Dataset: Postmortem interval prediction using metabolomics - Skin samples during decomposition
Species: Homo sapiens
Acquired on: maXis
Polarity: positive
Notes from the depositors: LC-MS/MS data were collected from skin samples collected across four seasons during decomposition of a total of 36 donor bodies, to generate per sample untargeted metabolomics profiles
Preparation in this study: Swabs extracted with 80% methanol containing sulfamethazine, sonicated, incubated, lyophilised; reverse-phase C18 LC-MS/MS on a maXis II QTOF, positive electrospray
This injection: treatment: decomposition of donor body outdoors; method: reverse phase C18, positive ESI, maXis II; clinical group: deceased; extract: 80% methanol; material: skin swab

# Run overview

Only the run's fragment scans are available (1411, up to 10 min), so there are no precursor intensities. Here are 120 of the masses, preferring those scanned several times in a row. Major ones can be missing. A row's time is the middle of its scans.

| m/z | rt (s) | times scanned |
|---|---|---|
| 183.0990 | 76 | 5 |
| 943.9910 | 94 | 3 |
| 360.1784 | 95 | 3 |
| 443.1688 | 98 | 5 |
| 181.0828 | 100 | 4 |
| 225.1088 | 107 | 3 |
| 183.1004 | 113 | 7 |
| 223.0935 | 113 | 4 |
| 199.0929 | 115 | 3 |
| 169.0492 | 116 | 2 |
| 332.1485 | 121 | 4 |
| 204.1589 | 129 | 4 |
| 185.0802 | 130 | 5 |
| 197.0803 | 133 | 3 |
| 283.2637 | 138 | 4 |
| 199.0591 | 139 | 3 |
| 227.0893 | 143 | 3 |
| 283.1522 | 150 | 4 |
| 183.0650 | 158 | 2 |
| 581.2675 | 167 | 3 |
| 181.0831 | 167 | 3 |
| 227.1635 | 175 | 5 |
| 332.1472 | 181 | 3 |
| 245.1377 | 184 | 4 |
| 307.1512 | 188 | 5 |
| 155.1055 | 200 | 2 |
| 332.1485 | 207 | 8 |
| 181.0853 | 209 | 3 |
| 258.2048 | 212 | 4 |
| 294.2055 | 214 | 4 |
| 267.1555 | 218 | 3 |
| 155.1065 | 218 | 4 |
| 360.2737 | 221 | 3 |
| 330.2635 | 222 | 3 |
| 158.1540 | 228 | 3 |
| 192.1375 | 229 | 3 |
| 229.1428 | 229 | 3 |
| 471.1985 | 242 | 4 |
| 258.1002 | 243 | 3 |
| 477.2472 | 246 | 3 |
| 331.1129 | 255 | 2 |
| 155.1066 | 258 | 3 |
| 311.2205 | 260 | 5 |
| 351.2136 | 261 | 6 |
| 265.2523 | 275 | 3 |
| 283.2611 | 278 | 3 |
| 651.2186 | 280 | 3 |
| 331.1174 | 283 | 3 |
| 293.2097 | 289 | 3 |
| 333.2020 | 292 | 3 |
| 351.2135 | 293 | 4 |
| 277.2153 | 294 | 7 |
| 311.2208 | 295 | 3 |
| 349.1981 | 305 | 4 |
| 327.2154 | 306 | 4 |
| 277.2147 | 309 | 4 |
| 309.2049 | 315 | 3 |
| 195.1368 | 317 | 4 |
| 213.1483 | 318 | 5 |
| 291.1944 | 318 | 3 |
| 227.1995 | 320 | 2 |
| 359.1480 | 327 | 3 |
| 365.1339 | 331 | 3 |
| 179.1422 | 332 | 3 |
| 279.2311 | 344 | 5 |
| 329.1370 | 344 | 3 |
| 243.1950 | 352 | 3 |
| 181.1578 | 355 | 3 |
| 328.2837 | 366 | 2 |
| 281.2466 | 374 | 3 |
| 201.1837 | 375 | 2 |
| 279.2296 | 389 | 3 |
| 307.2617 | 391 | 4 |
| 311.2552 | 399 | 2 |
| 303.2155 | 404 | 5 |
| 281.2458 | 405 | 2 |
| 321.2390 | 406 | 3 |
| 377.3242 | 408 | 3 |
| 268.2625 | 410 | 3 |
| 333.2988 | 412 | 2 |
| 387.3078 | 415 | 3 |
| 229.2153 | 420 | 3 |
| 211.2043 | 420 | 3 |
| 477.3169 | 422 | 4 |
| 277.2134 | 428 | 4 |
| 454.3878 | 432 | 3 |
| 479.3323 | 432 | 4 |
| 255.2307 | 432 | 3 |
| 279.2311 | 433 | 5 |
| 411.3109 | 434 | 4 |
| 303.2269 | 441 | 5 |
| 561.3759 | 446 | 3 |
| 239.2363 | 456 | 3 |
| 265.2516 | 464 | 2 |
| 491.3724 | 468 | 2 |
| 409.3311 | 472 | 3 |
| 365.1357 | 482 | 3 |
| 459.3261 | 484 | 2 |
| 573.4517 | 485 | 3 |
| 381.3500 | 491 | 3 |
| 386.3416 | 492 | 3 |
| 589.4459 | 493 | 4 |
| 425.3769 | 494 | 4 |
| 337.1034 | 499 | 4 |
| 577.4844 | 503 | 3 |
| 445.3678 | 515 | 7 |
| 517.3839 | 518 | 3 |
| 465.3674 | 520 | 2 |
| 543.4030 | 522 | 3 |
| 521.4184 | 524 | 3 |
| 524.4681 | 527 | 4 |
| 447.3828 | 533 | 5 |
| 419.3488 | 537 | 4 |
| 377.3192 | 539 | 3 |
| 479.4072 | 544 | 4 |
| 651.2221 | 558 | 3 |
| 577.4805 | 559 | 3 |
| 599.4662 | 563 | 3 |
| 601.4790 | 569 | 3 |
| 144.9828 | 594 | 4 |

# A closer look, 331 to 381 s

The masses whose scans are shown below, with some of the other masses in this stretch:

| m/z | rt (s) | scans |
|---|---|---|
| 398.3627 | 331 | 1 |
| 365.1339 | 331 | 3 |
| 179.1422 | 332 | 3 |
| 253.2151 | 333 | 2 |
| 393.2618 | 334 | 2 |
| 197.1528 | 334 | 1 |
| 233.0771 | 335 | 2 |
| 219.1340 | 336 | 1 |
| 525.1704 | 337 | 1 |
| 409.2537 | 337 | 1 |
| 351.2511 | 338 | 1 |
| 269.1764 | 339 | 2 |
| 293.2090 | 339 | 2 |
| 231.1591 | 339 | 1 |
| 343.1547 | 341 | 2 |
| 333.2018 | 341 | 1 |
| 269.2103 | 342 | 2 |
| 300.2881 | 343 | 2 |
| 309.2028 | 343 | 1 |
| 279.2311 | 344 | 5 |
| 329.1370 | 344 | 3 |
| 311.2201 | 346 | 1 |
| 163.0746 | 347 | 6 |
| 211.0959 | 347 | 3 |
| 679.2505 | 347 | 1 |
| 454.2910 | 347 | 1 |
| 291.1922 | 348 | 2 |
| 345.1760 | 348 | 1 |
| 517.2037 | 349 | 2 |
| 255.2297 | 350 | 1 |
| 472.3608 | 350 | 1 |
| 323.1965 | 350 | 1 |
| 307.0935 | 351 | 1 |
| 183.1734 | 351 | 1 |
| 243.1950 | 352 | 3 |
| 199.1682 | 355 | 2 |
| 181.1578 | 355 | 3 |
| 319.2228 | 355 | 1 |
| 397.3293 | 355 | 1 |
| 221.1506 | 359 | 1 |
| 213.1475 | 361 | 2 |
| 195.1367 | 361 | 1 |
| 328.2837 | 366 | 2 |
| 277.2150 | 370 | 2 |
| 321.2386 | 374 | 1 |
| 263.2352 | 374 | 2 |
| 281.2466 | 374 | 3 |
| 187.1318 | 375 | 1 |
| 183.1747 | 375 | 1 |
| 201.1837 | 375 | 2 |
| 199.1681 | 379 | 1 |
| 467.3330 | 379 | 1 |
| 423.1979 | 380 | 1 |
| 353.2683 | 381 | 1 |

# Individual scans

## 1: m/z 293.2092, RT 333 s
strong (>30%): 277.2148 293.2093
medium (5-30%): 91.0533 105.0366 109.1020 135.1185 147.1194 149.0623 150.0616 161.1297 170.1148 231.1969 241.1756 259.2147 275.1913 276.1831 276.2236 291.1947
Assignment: Composition C18H29O3+; not identified further. A better scan would help confirm this.

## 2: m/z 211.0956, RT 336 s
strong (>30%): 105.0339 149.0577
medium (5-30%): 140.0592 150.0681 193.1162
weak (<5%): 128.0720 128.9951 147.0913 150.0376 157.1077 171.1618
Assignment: Composition C11H15O4+; not identified further. A better scan would help confirm this. Some main peaks are unassigned, so the spectrum may be mixed.

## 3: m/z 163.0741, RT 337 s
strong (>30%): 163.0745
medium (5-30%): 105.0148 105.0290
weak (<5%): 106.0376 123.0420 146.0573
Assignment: Composition C10H11O2+; not identified further. A better scan would help confirm this.

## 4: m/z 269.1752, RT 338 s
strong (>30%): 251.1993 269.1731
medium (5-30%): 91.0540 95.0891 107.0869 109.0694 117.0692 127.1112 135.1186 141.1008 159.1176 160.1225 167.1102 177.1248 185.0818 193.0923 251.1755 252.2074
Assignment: Ion formula probably C15H25O4+. The call may need more than this one scan.

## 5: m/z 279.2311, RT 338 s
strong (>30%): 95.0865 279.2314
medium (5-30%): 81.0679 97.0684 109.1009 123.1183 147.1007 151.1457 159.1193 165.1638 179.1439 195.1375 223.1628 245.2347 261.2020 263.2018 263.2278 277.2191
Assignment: Composition C18H31O2+; not identified further.

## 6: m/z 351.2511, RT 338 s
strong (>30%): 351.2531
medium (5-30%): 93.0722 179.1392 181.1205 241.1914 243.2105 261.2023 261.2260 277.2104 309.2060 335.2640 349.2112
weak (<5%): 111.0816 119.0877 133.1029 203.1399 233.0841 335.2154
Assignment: Ion formula probably C21H35O4+. A better scan would help confirm this.

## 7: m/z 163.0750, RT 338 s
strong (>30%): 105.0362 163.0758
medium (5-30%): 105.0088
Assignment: Composition C10H11O2+; not identified further. A better scan would help confirm this.

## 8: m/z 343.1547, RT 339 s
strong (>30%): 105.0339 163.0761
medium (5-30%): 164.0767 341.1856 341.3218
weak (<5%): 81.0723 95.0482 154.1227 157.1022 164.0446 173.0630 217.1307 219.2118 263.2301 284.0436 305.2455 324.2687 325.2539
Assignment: Tentatively Di(propylene glycol) dibenzoate, CC(COCC(C)OC(=O)c1ccccc1)OC(=O)c1ccccc1 (C20H22O5, [M+H]+). A better scan would help confirm this. Estimated probability 0.52.
Annotated peaks:
- 163.0761 C10H11O2+ (loss of C10H12O3)
- 105.0339 C7H5O+
Ranked candidates for C20H22O5 [M+H]+:
- Di(propylene glycol) dibenzoate, CC(COCC(C)OC(=O)c1ccccc1)OC(=O)c1ccccc1: 0.52
- 2-(2-benzoyloxypropoxy)propyl benzoate, CC(COC(=O)c1ccccc1)OCC(C)OC(=O)c1ccccc1: 0.07
- 3-(3-benzoyloxypropoxy)propyl benzoate, O=C(OCCCOCCCOC(=O)c1ccccc1)c1ccccc1: 0.06
- other: 0.35

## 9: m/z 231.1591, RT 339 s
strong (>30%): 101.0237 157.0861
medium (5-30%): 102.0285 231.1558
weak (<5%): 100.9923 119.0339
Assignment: Likely Dibutyl succinate, CCCCOC(=O)CCC(=O)OCCCC (C12H22O4, [M+H]+). Estimated probability 0.82. Likely class: Fatty Acyls.
Annotated peaks:
- 157.0861 C8H13O3+ from *C(=O)CCC(=O)OCCCC
- 101.0237 C4H5O3+ (loss of C8H18O)
Ranked candidates for C12H22O4 [M+H]+:
- Dibutyl succinate, CCCCOC(=O)CCC(=O)OCCCC: 0.82
- other: 0.18

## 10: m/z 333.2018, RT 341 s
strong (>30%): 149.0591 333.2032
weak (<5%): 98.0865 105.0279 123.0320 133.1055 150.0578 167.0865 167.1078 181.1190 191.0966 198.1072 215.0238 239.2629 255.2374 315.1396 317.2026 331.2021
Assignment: Ion formula probably C20H29O4+. A better scan would help confirm this. Estimated probability 0.75.
Annotated peaks:
- 333.2032 C20H29O4+ (precursor)
- 149.0591 C9H9O2+ (loss of C11H20O2)

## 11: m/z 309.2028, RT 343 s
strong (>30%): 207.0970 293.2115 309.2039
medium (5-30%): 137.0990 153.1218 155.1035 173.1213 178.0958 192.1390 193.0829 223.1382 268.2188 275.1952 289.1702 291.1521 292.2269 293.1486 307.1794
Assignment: Ion formula probably C18H29O4+. A better scan would help confirm this. Some main peaks are unassigned, so the spectrum may be mixed.

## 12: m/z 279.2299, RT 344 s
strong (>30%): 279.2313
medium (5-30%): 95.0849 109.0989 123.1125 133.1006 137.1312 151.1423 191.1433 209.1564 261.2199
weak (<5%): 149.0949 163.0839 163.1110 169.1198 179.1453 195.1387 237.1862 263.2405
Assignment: Composition C18H31O2+; not identified further.

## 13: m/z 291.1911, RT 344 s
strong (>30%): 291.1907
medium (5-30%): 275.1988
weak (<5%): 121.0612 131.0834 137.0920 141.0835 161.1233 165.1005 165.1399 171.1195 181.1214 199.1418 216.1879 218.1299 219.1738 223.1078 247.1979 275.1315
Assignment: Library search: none. No formula scored well. Small ions: 165.1399 C10H17N2+.

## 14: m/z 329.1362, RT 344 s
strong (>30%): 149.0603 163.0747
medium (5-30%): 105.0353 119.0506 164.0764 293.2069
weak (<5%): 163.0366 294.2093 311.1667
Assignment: Tentatively 2-(2-benzoyloxyethoxy)ethyl 4-methylbenzoate, Cc1ccc(C(=O)OCCOCCOC(=O)c2ccccc2)cc1 (C19H20O5, [M+H]+). Estimated probability 0.59. Likely class: Benzene and substituted derivatives.
Annotated peaks:
- 163.0747 C10H11O2+ (loss of C9H10O3)
- 149.0603 C9H9O2+ (loss of C10H12O3)
- 119.0506 C8H7O+
- 105.0353 C7H5O+
Ranked candidates for C19H20O5 [M+H]+:
- 2-(2-benzoyloxyethoxy)ethyl 4-methylbenzoate, Cc1ccc(C(=O)OCCOCCOC(=O)c2ccccc2)cc1: 0.59
- other: 0.41

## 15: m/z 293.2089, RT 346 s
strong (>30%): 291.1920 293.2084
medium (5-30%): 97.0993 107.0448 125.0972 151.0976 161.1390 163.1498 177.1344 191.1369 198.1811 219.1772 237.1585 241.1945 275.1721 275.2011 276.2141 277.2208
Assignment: Ion formula probably C18H29O3+. A better scan would help confirm this.

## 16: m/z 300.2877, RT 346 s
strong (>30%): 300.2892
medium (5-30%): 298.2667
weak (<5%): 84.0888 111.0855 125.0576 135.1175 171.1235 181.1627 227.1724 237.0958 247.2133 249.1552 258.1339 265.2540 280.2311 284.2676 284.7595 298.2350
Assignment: Ion formula probably C18H38NO2+. A better scan would help confirm this.

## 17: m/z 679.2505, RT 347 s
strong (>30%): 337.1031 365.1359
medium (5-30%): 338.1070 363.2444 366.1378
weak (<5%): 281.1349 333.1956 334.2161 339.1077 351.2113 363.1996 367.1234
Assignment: Tentatively 2-(2-benzoyloxyethoxy)ethyl 4-methylbenzoate, Cc1ccc(C(=O)OCCOCCOC(=O)c2ccccc2)cc1 (C19H20O5, [2M+Na]+). Estimated probability 0.56. Likely class: Benzene and substituted derivatives. This ion alone may not settle the call.

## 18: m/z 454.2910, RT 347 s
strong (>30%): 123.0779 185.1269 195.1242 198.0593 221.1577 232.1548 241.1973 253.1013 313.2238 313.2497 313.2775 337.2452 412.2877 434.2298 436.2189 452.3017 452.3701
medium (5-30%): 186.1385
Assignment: [M+H]+ of LPE 16:0, C21H44NO7P (rule-based lipid annotation).
Annotated peaks:
- 241.1973 C18H25+
- 232.1548 C11H22NO4+

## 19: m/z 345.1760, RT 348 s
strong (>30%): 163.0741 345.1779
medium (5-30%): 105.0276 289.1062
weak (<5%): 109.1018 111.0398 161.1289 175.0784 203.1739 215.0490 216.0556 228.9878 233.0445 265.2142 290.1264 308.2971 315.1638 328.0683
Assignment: Ion formula probably C19H25N2O4+. A better scan would help confirm this. Estimated probability 0.77.
Annotated peaks:
- 345.1779 C19H25N2O4+ (precursor)
- 163.0741 C10H11O2+ (loss of C9H14N2O2)
- 161.1289 C7H17N2O2+ (loss of C12H8O2)
- 109.1018 C8H13+

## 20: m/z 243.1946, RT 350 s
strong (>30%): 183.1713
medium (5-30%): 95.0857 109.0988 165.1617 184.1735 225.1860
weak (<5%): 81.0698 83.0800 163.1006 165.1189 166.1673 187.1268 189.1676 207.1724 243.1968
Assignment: Composition C14H27O3+; not identified further. A better scan would help confirm this. Some main peaks are unassigned, so the spectrum may be mixed.

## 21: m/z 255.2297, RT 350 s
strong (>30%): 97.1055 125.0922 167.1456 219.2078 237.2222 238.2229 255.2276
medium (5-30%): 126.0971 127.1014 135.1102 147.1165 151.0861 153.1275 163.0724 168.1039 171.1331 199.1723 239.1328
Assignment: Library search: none. No formula scored well. Mass differences fit 2 H2O to 219.2078.

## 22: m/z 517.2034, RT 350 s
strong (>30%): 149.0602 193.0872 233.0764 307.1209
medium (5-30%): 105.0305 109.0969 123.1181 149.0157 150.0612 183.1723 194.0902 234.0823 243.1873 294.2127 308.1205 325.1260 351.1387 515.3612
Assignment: Ion formula probably C27H33O10+. Estimated probability 0.84. Likely class: Benzene and substituted derivatives. A better scan would help confirm this.
Annotated peaks:
- 351.1387 C25H19O2+
- 325.1260 C16H21O7+ (loss of C11H12O3)
- 307.1209 C16H19O6+
- 193.0872 C11H13O3+
- 149.0602 C9H9O2+
- 123.1181 C9H15+
Ranked candidates for C27H32O10 [M+H]+:
- O=C(CCCC(=O)OCCOCCOC(=O)c1ccccc1)OCCOCCOC(=O)c1ccccc1 (in silico): 0.11
- other: 0.89

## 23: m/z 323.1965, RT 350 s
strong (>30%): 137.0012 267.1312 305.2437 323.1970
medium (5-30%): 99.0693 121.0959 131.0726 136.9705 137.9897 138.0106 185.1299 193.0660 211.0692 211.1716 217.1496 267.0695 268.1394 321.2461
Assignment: Ion formula probably C15H32O5P+. A better scan would help confirm this.

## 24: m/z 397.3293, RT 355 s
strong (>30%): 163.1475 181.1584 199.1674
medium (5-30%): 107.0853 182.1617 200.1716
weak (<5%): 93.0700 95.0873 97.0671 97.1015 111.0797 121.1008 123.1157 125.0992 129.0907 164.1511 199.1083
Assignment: Composition C24H45O4+; not identified further. Estimated probability 1.00. Likely class: Lactones.
Annotated peaks:
- 199.1674 C12H23O2+ (loss of C12H22O2)
- 181.1584 C12H21O+
- 163.1475 C12H19+
- 107.0853 C8H11+

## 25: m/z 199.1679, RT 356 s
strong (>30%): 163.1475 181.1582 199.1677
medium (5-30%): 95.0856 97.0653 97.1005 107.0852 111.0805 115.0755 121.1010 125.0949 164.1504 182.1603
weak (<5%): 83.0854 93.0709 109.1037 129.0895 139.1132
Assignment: Level 2: gamma-Dodecalactone | C12H22O2 | [M+H]+ | CCCCCCCCC1CCC(=O)O1. Belongs to Organoheterocyclic compounds > Lactones.
Annotated peaks:
- 199.1677 C12H23O2+ (precursor)
- 181.1582 C12H21O+ (loss of H2O)
- 163.1475 C12H19+ (loss of 2 H2O)
- 139.1132 C9H15O+ (loss of C3H8O)
- 129.0895 C7H13O2+ (loss of C5H10)
- 125.0949 C8H13O+ (loss of C4H10O)
- 121.1010 C9H13+
- 115.0755 C6H11O2+ (loss of C6H12)
- 111.0805 C7H11O+ (loss of C5H12O)
- 107.0852 C8H11+
- 97.1005 C7H13+ (loss of C5H10O2)
- 95.0856 C7H11+ (loss of C5H12O2)
- 83.0854 C6H11+ (loss of C6H12O2)

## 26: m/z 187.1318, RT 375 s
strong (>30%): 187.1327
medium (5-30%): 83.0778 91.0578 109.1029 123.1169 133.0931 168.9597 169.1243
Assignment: Ion C10H19O3+, likely [M+H]+ of C10H18O3; structure open. Estimated probability 0.91.
Annotated peaks:
- 187.1327 C10H19O3+ (precursor)
- 169.1243 C10H17O2+ (loss of H2O)
- 123.1169 C9H15+ (loss of CH2O2 + H2O)
- 109.1029 C8H13+ (loss of C2H6O3)
Ranked candidates for C10H18O3 [M+H]+:
- Cyclobutyrol, CCC(C(=O)O)C1(O)CCCCC1: 0.27
- 2,6-dihydroxy-3,3,5,5-tetramethylcyclohexan-1-one, CC1(C)CC(C)(C)C(O)C(=O)C1O: 0.04
- 2,5-dimethyl-4-oxooctanoic acid, CCCC(C)C(=O)CC(C)C(=O)O: 0.03
- other: 0.66

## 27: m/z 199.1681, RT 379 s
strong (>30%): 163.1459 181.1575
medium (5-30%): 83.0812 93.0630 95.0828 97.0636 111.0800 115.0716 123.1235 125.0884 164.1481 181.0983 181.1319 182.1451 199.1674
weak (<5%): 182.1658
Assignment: Ion formula probably C12H23O2+. This ion alone may not settle the call.

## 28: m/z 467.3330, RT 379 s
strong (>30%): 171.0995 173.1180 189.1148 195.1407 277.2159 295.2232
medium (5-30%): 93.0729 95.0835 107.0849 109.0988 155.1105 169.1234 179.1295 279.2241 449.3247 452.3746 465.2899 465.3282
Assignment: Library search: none. No formula scored well. Mass differences fit H2O to 449.3247.

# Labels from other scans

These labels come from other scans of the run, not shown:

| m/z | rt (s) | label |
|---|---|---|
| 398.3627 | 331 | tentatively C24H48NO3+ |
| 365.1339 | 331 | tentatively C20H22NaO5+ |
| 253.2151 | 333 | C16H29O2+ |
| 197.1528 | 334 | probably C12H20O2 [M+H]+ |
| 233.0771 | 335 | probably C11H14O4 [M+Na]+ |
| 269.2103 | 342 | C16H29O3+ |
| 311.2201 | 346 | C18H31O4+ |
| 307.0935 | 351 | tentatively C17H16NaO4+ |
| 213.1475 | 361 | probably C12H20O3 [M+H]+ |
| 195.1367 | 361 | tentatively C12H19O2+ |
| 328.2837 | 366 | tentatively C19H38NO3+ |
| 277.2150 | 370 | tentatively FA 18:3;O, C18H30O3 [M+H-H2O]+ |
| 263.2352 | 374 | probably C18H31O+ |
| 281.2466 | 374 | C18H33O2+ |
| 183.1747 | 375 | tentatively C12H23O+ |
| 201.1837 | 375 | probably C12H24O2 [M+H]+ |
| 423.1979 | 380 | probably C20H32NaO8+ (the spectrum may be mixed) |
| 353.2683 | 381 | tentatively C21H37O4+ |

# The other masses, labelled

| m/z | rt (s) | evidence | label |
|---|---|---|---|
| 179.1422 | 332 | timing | probably [M+H-H2O]+ of the molecule that gives 197.1528 (C12H20O2) |
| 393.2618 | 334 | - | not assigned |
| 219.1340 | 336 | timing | probably [M+Na]+ of the molecule that gives 197.1528 (C12H20O2) |
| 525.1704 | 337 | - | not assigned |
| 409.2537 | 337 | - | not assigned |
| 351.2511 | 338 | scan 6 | tentatively C21H35O4+ |
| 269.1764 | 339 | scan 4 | tentatively C15H25O4+ |
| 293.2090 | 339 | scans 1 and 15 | probably C18H29O3+ |
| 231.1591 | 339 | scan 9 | likely Dibutyl succinate, C12H22O4 [M+H]+, usually a lab contaminant |
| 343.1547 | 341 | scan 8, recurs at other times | tentatively Di(propylene glycol) dibenzoate, C20H22O5 [M+H]+, usually a lab contaminant (perhaps background, or a peak's tail) |
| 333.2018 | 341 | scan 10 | tentatively C20H29O4+ |
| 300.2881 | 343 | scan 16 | tentatively C18H38NO2+ |
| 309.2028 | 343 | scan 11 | tentatively C18H29O4+ (the spectrum may be mixed) |
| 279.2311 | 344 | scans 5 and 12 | probably C18H31O2+ |
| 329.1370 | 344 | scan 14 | tentatively 2-(2-benzoyloxyethoxy)ethyl 4-methylbenzoate, C19H20O5 [M+H]+, usually a lab contaminant |
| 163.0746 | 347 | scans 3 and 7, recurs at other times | probably C10H11O2+ (perhaps background, or a peak's tail) |
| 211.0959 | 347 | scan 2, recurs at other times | probably C11H15O4+ (the spectrum may be mixed) (perhaps background, or a peak's tail) |
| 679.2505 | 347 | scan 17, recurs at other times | tentatively 2-(2-benzoyloxyethoxy)ethyl 4-methylbenzoate, C19H20O5 [2M+Na]+, usually a lab contaminant (perhaps background, or a peak's tail) |
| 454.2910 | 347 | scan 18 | LPE 16:0, C21H44NO7P [M+H]+ |
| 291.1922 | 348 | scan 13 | not assigned |
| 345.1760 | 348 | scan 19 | tentatively C19H25N2O4+ |
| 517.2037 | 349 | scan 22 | tentatively C27H33O10+ |
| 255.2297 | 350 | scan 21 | not assigned |
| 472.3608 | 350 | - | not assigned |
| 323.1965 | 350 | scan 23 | tentatively C15H32O5P+ |
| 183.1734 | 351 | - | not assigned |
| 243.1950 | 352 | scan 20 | probably C14H27O3+ (the spectrum may be mixed) |
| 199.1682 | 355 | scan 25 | putatively gamma-Dodecalactone, C12H22O2 [M+H]+ |
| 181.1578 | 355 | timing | probably [M+H-H2O]+ of the molecule that gives 199.1682 (putatively gamma-Dodecalactone) |
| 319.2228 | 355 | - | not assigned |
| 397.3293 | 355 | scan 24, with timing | probably [2M+H]+ of the molecule that gives 199.1682 (putatively gamma-Dodecalactone) |
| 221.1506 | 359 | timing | probably [M+Na]+ of the molecule that gives 199.1682 (putatively gamma-Dodecalactone) |
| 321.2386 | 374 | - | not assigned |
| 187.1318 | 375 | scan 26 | probably C10H18O3 [M+H]+ |
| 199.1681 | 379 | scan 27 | tentatively C12H23O2+ |
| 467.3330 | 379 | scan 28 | not assigned |

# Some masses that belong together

- At 334 s, 3 masses probably come from one molecule, C12H20O2: 197.1528 [M+H]+, 219.1340 [M+Na]+ and 179.1422 [M+H-H2O]+.
- At 355 s, 4 masses probably come from one molecule, putatively gamma-Dodecalactone (C12H22O2): 199.1682 [M+H]+, 221.1506 [M+Na]+, 181.1578 [M+H-H2O]+ and 397.3293 [2M+H]+.